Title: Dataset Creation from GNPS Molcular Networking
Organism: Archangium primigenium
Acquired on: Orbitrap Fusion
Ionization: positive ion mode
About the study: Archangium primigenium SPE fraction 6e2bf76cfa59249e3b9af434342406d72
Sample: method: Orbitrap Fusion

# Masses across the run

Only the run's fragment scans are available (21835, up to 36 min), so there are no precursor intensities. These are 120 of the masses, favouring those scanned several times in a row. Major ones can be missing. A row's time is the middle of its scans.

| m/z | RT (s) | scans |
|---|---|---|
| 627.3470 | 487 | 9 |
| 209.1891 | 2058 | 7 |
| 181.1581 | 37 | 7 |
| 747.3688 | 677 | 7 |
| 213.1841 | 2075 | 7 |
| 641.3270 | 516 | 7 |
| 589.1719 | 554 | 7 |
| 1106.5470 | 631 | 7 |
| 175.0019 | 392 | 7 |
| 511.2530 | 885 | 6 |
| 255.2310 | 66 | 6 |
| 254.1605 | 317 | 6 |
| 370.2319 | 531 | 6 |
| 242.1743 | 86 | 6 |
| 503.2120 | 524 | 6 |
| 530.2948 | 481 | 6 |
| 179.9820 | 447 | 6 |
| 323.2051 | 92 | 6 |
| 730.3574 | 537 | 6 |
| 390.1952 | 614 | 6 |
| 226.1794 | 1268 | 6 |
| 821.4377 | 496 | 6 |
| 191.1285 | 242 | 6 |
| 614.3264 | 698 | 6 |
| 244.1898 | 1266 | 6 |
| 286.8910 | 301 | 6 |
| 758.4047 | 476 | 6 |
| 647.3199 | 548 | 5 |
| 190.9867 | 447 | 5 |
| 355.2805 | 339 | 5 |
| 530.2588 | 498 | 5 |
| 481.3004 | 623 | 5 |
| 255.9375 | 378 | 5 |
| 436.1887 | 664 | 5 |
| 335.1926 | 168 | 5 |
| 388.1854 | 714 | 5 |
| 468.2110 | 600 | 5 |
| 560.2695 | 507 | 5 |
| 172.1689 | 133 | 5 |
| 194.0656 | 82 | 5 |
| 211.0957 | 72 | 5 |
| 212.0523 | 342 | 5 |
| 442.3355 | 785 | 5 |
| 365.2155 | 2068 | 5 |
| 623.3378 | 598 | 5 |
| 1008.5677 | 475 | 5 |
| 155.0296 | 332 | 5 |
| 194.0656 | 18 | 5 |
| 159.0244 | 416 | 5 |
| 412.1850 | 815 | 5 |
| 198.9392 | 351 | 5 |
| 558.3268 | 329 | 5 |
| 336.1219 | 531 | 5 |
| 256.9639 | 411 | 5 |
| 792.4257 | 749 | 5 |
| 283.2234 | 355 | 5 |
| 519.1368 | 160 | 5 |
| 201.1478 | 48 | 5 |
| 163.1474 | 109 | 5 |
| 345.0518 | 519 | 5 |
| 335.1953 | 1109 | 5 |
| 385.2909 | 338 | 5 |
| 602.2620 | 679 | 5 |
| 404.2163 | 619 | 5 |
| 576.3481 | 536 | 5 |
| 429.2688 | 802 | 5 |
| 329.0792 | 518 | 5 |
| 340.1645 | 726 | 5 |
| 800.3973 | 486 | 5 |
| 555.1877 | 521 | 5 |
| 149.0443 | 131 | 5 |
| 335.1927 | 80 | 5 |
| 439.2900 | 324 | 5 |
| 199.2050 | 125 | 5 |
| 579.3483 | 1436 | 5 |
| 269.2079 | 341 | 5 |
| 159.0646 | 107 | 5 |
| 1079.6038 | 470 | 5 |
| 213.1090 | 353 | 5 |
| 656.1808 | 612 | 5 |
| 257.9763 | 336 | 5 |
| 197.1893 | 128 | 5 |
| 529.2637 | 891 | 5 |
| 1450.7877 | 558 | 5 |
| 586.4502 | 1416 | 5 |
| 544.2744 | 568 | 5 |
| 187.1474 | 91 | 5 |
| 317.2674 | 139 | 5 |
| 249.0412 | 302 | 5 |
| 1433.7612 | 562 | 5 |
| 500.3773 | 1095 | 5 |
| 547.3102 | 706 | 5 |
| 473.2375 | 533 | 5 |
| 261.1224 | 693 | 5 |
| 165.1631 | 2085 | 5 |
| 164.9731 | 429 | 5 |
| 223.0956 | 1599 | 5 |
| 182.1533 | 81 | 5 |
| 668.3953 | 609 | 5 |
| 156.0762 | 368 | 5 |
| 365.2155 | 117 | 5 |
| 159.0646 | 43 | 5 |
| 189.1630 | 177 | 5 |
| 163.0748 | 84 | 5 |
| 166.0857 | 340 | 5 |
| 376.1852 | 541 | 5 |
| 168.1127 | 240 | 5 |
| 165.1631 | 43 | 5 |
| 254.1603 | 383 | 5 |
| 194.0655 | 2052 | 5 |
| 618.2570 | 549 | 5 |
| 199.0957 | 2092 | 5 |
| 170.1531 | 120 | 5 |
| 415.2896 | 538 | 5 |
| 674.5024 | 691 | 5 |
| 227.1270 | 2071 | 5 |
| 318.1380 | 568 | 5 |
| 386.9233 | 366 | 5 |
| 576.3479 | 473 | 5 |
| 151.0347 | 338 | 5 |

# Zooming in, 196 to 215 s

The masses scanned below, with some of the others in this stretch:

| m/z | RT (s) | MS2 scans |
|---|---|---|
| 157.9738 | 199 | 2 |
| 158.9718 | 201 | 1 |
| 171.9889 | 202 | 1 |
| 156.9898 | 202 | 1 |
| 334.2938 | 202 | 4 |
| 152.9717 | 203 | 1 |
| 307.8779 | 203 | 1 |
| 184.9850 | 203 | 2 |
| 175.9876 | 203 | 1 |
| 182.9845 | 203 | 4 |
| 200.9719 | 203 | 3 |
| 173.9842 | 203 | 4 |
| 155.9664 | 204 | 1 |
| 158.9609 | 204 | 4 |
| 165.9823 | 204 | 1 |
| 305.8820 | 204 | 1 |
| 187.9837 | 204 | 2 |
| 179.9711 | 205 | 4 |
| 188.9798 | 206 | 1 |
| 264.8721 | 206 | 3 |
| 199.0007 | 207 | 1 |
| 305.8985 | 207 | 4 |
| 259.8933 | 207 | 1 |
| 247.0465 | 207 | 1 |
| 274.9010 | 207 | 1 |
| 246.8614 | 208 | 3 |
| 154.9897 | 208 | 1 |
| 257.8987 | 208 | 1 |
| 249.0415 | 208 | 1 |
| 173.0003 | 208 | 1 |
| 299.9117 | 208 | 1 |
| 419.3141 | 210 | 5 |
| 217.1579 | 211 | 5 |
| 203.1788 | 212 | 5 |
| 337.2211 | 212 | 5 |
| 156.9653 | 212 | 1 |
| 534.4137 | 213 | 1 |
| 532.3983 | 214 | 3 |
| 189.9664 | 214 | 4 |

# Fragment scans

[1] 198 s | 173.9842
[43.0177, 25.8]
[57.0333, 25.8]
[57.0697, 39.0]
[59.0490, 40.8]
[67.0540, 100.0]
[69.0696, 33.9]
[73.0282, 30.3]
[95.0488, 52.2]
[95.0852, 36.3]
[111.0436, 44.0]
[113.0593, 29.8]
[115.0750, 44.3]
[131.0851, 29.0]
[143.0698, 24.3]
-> Reads as inorganic or metal-containing ion. A better scan would help confirm this.

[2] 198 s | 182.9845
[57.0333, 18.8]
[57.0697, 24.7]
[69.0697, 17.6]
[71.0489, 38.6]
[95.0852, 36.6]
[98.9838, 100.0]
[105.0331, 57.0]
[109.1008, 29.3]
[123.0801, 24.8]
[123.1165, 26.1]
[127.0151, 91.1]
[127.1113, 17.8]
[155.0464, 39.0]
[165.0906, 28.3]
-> Reads as inorganic or metal-containing ion. A better scan would help confirm this.

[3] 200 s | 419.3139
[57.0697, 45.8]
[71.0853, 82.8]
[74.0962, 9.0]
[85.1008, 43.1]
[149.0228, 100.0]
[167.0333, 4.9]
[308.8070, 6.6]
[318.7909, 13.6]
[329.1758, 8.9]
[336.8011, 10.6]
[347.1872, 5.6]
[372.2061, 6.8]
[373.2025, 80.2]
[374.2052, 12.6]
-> Ion formula probably C26H43O4+. The call may need more than this one scan.
Peak formulas, by exact mass: 57.0697 C4H9+; 71.0853 C5H11+; 85.1008 C6H13+; 149.0228 C8H5O3+; 167.0333 C8H7O4+

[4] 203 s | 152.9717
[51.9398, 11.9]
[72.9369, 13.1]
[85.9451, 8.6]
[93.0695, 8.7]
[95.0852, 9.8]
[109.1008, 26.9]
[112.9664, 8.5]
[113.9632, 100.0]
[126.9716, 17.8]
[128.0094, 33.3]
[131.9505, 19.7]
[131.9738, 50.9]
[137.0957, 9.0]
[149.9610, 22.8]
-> Reads as iron adduct ion (FeC2H6N2ONa+).

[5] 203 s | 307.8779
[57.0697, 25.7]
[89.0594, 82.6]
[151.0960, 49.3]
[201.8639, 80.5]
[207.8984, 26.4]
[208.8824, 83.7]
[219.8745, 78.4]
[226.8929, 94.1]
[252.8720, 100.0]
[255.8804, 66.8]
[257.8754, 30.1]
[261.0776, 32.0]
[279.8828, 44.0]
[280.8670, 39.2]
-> Mass differences fit HCN to 280.8670, CO to 279.8828. By mass alone: 89.0594 C4H9O2+, 57.0697 C4H9+.

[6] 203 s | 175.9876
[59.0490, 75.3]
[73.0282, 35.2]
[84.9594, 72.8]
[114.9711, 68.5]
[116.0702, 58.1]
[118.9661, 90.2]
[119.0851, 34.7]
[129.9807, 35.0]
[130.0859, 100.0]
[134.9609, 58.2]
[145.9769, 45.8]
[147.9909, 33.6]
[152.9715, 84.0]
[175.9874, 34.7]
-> Mass differences fit CH2O to 145.9769.

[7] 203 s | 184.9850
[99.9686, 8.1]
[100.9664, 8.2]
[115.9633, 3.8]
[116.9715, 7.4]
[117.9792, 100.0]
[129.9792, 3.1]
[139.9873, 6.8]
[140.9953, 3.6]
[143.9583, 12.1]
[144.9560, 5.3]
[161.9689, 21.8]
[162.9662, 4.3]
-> Reads as inorganic or metal-containing ion.

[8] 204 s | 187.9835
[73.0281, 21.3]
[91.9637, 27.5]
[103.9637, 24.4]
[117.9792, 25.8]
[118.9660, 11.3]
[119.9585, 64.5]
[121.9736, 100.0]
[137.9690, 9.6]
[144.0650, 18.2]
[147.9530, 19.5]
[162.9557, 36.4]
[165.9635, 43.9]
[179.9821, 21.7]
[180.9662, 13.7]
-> Reads as inorganic or metal-containing ion.

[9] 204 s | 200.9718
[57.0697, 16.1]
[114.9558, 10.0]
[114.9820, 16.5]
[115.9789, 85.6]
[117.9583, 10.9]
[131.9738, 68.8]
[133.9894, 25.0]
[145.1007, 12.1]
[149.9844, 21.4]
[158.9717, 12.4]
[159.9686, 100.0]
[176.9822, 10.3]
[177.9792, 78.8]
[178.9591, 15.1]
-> Reads as inorganic or metal-containing ion.

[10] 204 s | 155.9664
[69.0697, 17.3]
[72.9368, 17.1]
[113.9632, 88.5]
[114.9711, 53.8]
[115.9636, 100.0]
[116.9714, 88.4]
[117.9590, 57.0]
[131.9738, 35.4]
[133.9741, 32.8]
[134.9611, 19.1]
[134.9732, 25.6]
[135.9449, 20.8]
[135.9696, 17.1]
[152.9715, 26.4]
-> Reads as inorganic or metal-containing ion.

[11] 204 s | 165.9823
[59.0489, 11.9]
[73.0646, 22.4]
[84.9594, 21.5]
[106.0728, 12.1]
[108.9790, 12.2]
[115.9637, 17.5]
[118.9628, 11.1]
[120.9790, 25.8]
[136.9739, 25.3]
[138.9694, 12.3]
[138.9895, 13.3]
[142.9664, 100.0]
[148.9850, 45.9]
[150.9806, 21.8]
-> No confident match or formula.

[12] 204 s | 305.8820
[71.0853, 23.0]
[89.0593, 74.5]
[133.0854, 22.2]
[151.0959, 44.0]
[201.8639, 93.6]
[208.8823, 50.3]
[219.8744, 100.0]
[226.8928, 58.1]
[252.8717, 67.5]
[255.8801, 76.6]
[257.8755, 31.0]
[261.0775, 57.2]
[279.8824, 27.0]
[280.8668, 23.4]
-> Reads as inorganic or metal-containing ion.

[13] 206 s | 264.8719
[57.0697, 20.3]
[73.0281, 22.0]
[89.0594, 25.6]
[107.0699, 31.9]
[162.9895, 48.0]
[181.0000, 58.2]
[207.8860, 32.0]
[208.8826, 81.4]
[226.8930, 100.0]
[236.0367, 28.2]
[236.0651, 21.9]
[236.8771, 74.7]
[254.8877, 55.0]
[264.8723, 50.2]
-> Mass differences fit CO to 236.8771. By mass alone: 57.0697 C4H9+.

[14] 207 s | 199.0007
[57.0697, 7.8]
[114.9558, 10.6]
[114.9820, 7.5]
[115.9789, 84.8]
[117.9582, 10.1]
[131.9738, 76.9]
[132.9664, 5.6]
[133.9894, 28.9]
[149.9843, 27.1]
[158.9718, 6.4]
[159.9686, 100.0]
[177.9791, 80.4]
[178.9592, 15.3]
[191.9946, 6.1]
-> Reads as inorganic or metal-containing ion.

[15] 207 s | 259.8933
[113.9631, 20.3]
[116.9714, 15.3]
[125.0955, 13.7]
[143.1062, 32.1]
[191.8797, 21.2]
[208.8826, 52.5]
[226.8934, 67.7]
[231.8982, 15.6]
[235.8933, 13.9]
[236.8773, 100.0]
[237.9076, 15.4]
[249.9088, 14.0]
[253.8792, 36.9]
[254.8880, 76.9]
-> Reads as inorganic or metal-containing ion.

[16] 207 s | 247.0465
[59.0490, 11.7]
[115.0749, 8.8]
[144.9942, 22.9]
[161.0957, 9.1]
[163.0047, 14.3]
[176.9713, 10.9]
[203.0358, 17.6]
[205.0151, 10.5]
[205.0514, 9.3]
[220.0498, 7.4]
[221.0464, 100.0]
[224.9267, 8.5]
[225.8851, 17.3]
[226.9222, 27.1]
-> By mass alone: 115.0749 C6H11O2+, 59.0490 C3H7O+.

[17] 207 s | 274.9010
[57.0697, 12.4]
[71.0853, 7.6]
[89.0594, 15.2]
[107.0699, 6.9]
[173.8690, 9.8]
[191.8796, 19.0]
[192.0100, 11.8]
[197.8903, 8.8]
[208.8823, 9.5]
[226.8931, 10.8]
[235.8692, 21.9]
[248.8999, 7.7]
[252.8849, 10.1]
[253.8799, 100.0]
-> By mass alone: 71.0853 C5H11+, 57.0697 C4H9+.

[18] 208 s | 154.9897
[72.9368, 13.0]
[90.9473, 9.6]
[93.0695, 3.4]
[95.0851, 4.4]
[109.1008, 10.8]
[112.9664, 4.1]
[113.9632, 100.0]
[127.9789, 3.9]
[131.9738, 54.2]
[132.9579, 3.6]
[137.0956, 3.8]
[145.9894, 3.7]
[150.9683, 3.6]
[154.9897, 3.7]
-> Reads as inorganic or metal-containing ion.

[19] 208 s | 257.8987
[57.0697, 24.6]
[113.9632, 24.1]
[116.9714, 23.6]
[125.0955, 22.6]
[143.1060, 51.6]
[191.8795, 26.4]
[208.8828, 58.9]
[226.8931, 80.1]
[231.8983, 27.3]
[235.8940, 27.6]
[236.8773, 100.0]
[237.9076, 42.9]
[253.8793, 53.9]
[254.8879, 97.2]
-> Reads as inorganic or metal-containing ion.

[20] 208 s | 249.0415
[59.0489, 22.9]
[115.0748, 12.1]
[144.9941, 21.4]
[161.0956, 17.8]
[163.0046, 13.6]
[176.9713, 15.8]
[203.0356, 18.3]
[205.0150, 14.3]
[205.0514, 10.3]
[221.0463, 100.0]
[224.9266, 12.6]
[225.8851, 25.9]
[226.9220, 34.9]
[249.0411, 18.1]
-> Mass differences fit CO to 221.0463, CO2 to 205.0514, CH2O2 to 203.0356. By mass alone: 115.0748 C6H11O2+, 59.0489 C3H7O+.

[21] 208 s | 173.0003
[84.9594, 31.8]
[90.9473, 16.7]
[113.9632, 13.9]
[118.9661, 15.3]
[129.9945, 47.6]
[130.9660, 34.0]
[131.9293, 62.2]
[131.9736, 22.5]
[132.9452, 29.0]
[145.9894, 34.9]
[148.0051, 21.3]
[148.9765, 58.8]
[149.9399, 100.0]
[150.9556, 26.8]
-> Reads as iron adduct ion (FeC4H9N2O2+).

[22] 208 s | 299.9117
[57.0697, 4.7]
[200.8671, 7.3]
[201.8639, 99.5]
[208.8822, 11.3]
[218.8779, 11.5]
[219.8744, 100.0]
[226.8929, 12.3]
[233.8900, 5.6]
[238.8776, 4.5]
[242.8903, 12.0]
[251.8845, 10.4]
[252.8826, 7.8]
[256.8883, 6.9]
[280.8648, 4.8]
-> Reads as inorganic or metal-containing ion.

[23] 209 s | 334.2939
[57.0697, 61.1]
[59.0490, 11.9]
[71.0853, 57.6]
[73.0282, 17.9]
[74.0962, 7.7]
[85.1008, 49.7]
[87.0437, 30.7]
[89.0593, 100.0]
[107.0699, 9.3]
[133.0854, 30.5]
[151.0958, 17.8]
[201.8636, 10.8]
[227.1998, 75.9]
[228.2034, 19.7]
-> Ion formula probably C18H40NO4+.
Peak formulas, by exact mass: 57.0697 C4H9+; 59.0490 C3H7O+; 71.0853 C5H11+; 73.0282 C3H5O2+; 85.1008 C6H13+; 87.0437 C4H7O2+; 107.0699 C4H11O3+; 151.0958 C6H15O4+ (C12H25N lost)
Ranked candidates for C18H36O4 [M+NH4]+: 2-[2-(2-dodec-1-enoxyethoxy)ethoxy]ethanol, CCCCCCCCCCC=COCCOCCOCCO (0.25); not listed (0.75)

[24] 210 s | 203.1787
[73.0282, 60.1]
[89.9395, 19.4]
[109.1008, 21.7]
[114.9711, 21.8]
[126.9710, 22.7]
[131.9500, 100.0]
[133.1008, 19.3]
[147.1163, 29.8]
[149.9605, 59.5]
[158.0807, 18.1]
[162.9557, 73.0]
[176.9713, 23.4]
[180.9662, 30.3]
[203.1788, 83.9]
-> The ion is C15H23+. Much of the strong signal is not assigned to this ion.

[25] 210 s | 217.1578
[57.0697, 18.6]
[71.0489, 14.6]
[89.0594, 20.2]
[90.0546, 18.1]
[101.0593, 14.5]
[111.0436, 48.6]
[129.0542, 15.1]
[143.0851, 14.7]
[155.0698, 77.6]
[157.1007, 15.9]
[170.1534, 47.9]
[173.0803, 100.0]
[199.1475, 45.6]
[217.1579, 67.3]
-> Ion formula probably C15H21O+. Much of the strong signal is not assigned to this ion.

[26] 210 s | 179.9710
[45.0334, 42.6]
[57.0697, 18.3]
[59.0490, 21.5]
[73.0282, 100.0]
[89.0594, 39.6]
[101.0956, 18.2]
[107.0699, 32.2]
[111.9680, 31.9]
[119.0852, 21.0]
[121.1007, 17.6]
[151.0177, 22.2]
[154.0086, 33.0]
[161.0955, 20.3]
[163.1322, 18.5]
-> Unassigned.

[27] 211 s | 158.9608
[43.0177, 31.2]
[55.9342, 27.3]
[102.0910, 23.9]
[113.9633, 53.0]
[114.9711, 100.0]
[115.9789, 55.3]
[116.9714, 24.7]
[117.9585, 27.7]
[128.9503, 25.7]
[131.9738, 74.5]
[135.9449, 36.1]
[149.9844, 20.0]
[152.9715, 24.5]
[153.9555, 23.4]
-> Reads as iron adduct ion (FeC3H5NO3+).

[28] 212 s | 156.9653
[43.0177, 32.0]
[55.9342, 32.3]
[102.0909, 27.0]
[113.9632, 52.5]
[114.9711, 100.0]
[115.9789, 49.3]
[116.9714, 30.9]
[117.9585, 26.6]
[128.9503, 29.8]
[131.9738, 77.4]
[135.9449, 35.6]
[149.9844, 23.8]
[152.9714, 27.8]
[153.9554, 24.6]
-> Reads as inorganic or metal-containing ion.

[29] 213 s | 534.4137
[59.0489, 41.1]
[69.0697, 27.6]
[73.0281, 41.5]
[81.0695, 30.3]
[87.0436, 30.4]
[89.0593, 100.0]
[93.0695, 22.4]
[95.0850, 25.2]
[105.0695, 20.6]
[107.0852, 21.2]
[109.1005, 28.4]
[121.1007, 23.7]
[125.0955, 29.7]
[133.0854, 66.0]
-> Ion formula probably C32H56NO5+.
Peak formulas, by exact mass: 59.0489 C3H7O+; 69.0697 C5H9+; 73.0281 C3H5O2+; 81.0695 C6H9+; 87.0436 C4H7O2+; 93.0695 C7H9+; 95.0850 C7H11+; 105.0695 C8H9+; 107.0852 C8H11+; 109.1005 C8H13+; 121.1007 C9H13+; 125.0955 C8H13O+

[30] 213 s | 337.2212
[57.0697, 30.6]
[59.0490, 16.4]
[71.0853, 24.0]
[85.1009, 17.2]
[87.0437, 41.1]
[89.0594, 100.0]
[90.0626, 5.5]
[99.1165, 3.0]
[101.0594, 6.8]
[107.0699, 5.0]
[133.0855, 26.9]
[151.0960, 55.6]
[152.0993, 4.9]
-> Likely formula C16H32O7 ([M+H]+, ion C16H33O7+).
Peak formulas, by exact mass: 57.0697 C4H9+; 59.0490 C3H7O+; 71.0853 C5H11+; 85.1009 C6H13+; 87.0437 C4H7O2+; 89.0594 C4H9O2+; 101.0594 C5H9O2+; 107.0699 C4H11O3+; 133.0855 C6H13O3+; 151.0960 C6H15O4+ (C10H18O3 lost)

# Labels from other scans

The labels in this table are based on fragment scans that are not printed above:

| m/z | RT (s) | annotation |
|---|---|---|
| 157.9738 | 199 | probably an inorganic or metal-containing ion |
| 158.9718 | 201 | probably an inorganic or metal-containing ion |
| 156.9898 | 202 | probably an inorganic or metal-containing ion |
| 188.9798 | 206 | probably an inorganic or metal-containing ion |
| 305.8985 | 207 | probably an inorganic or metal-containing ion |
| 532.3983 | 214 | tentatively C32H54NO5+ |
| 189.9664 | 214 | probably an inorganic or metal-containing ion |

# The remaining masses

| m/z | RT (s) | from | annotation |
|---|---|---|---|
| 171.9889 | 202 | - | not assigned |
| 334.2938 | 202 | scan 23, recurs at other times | tentatively C18H40NO4+ (perhaps background, or a peak's tail) |
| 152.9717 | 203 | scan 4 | probably an iron adduct ion |
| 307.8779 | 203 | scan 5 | not assigned |
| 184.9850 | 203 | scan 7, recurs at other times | probably an inorganic or metal-containing ion (perhaps background, or a peak's tail) |
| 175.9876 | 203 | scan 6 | not assigned |
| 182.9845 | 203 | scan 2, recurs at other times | probably an inorganic or metal-containing ion (perhaps background, or a peak's tail) |
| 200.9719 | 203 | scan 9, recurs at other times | probably an inorganic or metal-containing ion (perhaps background, or a peak's tail) |
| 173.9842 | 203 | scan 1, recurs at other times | probably an inorganic or metal-containing ion (perhaps background, or a peak's tail) |
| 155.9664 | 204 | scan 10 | probably an inorganic or metal-containing ion |
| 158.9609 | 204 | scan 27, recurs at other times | probably an iron adduct ion (perhaps background, or a peak's tail) |
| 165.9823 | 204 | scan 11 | not assigned |
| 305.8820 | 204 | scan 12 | probably an inorganic or metal-containing ion |
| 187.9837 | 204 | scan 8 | probably an inorganic or metal-containing ion |
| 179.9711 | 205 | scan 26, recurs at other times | not assigned (perhaps background, or a peak's tail) |
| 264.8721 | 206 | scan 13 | not assigned |
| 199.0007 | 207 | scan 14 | probably an inorganic or metal-containing ion |
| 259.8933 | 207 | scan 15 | probably an inorganic or metal-containing ion |
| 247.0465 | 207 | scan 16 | not assigned |
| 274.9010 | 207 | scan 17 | not assigned |
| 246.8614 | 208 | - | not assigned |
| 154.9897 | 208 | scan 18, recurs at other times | probably an inorganic or metal-containing ion (perhaps background, or a peak's tail) |
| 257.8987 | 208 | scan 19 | probably an inorganic or metal-containing ion |
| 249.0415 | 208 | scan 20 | not assigned |
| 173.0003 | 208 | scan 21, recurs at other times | probably an iron adduct ion (perhaps background, or a peak's tail) |
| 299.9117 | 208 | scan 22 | probably an inorganic or metal-containing ion |
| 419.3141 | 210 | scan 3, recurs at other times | tentatively C26H43O4+ (perhaps background, or a peak's tail) |
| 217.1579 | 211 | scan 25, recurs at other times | tentatively C15H21O+ (the spectrum may be mixed) (perhaps background, or a peak's tail) |
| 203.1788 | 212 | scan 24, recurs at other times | probably C15H23+ (the spectrum may be mixed) (perhaps background, or a peak's tail) |
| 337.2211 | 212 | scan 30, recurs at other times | probably C16H32O7 [M+H]+ (perhaps background, or a peak's tail) |
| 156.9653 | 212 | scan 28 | probably an inorganic or metal-containing ion |
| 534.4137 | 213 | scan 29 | tentatively C32H56NO5+ |